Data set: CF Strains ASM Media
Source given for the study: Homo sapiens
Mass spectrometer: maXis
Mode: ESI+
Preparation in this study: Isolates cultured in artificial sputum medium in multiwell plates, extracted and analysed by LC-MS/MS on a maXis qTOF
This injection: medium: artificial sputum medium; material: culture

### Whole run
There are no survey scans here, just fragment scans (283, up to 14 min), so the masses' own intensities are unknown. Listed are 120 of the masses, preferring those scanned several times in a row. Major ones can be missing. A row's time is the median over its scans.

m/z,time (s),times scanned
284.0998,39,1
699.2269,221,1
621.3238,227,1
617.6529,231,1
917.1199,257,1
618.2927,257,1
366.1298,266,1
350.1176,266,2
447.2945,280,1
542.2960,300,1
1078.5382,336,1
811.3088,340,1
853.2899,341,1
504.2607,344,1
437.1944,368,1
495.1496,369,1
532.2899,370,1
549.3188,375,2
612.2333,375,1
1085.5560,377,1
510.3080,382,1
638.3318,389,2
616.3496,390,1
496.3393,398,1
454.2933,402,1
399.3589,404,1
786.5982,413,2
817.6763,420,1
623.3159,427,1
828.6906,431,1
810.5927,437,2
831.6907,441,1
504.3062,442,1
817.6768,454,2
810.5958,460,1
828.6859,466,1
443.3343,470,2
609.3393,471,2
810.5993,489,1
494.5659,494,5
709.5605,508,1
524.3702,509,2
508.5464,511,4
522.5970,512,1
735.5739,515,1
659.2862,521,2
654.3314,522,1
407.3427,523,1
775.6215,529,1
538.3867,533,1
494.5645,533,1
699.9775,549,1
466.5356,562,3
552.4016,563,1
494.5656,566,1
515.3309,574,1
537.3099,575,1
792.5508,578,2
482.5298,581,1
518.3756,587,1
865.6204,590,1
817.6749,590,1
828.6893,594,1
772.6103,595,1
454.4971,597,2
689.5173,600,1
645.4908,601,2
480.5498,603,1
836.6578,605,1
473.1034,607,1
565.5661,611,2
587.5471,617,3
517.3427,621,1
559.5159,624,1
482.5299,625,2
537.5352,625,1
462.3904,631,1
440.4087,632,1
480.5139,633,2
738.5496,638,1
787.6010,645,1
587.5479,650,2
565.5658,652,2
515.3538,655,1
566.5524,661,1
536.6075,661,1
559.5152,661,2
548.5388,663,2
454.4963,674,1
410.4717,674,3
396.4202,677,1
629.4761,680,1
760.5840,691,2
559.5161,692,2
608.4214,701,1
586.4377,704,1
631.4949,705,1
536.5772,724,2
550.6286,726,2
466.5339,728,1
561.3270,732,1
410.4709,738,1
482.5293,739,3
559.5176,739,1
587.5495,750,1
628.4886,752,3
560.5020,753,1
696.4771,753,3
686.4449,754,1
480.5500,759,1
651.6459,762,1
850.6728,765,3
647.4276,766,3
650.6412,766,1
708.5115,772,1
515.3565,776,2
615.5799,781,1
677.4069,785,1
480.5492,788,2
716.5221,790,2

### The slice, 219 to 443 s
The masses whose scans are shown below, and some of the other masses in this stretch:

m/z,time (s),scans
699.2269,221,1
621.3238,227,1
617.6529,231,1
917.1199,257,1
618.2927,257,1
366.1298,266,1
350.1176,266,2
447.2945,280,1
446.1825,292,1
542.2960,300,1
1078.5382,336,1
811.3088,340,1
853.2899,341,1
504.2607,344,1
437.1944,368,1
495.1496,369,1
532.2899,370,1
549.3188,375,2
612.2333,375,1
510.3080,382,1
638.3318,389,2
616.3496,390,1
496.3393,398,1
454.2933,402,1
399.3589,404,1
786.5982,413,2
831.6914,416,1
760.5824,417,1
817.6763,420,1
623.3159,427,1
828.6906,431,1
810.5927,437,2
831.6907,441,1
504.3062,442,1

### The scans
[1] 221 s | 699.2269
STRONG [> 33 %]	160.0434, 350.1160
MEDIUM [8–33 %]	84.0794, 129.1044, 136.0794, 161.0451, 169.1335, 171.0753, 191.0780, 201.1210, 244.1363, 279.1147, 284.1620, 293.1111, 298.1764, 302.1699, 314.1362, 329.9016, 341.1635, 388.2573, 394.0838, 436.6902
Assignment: Fragments: 244.1363 C12H22NO2S+, 160.0434 C6H10NO2S+, 136.0794 C5H14NOS+. Tentatively CC1(C)SC(C(NC(=O)C(N)c2ccccc2)C(=O)NC(C(=O)NC2C(=O)N3C2SC(C)(C)C3C(=O)O)c2ccccc2)NC1C(=O)O or a related isomer (C32H38N6O8S2, [M+H]+). Confidence 0.69.

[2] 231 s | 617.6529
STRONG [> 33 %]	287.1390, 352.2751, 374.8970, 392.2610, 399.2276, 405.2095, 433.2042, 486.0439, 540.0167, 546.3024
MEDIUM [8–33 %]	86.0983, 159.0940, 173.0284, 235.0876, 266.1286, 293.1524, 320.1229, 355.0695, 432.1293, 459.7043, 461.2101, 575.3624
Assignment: Formula: undetermined. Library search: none.

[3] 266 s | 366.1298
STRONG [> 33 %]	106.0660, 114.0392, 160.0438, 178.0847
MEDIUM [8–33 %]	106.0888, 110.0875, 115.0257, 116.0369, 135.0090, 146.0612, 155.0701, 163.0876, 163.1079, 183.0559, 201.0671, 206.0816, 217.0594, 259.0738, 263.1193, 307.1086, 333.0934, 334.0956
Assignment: Small ions: 106.0660 C7H8N+. Formula: undetermined. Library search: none.

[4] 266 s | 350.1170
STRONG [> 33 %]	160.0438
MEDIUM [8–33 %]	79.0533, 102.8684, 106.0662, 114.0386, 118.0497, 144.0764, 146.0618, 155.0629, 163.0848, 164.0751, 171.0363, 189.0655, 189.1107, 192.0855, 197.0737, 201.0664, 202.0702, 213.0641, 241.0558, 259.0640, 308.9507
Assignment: Assigned ions: 160.0438 C6H10NO2S+, 114.0386 C5H8NS+, 106.0662 C7H8N+. Tentatively Ampicillin, CC1(C)SC2C(NC(=O)C(N)c3ccccc3)C(=O)N2C1C(=O)O or a related isomer (C16H19N3O4S, [M+H]+). Confidence 0.56.

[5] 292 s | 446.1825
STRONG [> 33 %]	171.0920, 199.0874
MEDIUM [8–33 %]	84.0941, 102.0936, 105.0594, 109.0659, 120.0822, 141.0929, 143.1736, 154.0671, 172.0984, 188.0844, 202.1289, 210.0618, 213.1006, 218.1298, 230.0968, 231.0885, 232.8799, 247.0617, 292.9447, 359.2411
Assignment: Fragment formulas: 230.0968 C17H12N+, 199.0874 C12H11N2O+, 171.0920 C11H11N2+. [M+H]+ of C24H23N5O4, probably Fumiquinazoline a, CC1NC2N(C1=O)c1ccccc1C2(O)CC1C(O)=NC(C)c2nc3ccccc3c(=O)n21. Confidence 0.80. Class: Diazanaphthalenes.
Ranked candidates for C24H23N5O4 [M+H]+: 80% Fumiquinazoline a, CC1NC2N(C1=O)c1ccccc1C2(O)CC1C(O)=NC(C)c2nc3ccccc3c(=O)n21 | 10% CC1=NC(O)C(CC2(O)c3ccccc3N3C(=O)C(C)NC32)n2c1nc1ccccc1c2=O | 10% none of these

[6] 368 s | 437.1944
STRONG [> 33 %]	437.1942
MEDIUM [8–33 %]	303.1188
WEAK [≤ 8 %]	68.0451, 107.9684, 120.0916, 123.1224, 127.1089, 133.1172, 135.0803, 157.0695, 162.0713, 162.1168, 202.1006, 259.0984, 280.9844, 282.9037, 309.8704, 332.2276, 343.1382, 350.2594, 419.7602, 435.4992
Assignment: Fragments: 303.1188 C15H20NaO5+, 259.0984 C15H15O4+. Best ion formula, uncertain: C24H30NaO6+.

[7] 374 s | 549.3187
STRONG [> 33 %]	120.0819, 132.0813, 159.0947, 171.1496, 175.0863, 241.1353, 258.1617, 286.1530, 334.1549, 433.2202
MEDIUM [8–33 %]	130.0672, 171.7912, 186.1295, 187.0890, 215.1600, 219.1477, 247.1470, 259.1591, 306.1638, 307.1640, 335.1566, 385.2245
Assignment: Small ions: 132.0813 C9H10N+, 120.0819 C8H10N+. Possible markers: 120.0819 (phenylalanine immonium). Formula: undetermined. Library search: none.

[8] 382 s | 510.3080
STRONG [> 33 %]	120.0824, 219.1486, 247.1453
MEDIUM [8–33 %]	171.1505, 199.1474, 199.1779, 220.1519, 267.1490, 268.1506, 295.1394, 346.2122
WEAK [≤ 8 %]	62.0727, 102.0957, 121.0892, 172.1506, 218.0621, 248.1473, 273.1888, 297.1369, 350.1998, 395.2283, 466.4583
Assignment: Fragments: 247.1453 C14H19N2O2+, 219.1486 C13H19N2O+, 171.1505 C9H19N2O+. Best ion formula, uncertain: C28H40N5O4+. Confidence 0.72.

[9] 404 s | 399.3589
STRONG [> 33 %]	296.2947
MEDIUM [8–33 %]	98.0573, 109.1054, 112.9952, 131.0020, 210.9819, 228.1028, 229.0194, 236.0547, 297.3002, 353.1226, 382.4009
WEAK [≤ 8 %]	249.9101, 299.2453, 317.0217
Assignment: Ion C23H47N2O3+, likely [M+H]+ of C23H46N2O3; structure open.

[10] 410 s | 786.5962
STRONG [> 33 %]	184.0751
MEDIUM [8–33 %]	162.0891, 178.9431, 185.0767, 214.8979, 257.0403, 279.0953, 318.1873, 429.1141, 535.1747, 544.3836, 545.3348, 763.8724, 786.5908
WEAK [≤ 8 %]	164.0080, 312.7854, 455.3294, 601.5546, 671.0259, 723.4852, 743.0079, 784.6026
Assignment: Assigned product ions: 318.1873 C22H24NO+, 184.0751 C12H10NO+. Best ion formula, uncertain: C44H85NO8P+. Confidence 0.57.

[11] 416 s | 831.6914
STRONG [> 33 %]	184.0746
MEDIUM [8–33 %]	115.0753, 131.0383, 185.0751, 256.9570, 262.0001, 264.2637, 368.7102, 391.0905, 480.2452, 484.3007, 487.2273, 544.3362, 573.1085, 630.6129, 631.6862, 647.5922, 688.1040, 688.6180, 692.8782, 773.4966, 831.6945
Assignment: Best ion formula, uncertain: C47H96N2O7P+. This scan alone may not settle the call.

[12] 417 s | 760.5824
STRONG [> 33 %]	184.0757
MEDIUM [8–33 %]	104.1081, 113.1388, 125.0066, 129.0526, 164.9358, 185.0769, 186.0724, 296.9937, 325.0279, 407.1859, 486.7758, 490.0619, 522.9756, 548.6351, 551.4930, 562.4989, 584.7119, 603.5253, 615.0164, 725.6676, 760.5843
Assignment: Fragment formulas: 184.0757 C12H10NO+, 104.1081 C5H14NO+. Likely the lipid PC 34:1 (C42H82NO8P, [M+H]+). Confidence 0.74.

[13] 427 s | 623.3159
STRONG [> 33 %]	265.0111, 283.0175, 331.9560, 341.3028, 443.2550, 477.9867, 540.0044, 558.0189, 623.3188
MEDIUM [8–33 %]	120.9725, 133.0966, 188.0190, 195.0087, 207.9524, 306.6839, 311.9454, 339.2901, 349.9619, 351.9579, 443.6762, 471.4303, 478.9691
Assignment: Mass differences fit C6H12O6 to 443.2550. Fragment formulas: 443.2550 C21H41NaO6P+, 341.3028 C21H41O3+, 339.2901 C21H39O3+. A weak lead: LPI 18:0, C27H53O12P, [M+Na]+.

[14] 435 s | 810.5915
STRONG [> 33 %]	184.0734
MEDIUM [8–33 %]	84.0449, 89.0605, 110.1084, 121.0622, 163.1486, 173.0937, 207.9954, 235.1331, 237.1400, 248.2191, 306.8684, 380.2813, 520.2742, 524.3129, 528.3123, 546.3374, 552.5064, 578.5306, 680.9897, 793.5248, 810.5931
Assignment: Best ion formula, uncertain: C44H86NNaO8P+. This ion alone may not settle the call. Confidence 0.78.

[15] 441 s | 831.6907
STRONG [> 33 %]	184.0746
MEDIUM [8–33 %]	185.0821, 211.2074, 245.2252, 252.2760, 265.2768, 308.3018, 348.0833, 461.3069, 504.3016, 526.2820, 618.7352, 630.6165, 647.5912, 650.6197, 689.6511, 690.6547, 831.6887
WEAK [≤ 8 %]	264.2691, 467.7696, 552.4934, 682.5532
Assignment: Ion C47H96N2O7P+, likely [M+H]+ of C47H95N2O7P; structure open. This scan alone may not settle the call. Confidence 0.72.

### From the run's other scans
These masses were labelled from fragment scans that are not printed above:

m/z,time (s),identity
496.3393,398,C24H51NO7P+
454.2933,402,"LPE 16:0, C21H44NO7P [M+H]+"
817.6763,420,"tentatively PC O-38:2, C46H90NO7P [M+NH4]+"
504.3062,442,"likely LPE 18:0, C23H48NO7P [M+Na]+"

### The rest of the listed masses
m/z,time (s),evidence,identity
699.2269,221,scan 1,"tentatively CC1(C)SC(C(NC(=O)C(N)c2ccccc2)C(=O)NC(C(=O)NC2C(=O)N3C2SC(C)(C)C3C(=O)O)c2ccccc2)NC1C(=O)O or an isomer, C32H38N6O8S2 [M+H]+"
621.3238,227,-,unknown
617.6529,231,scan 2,unknown
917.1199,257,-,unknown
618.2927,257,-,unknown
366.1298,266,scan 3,unknown
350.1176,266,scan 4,"tentatively Ampicillin or an isomer, C16H19N3O4S [M+H]+"
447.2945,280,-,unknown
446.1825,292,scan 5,"likely Fumiquinazoline a, C24H23N5O4 [M+H]+"
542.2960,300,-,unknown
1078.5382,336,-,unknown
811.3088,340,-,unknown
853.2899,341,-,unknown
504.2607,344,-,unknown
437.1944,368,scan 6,tentatively C24H30NaO6+
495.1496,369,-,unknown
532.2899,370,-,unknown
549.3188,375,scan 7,unknown
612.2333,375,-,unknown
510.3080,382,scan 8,tentatively C28H40N5O4+
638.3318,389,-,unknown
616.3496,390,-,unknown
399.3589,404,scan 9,probably C23H46N2O3 [M+H]+
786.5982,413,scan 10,tentatively C44H85NO8P+
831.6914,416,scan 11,tentatively C47H96N2O7P+
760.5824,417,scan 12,"likely PC 34:1, C42H82NO8P [M+H]+"
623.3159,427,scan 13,"tentatively LPI 18:0, C27H53O12P [M+Na]+"
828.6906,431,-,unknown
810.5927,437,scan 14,tentatively C44H86NNaO8P+
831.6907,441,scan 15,probably C47H95N2O7P [M+H]+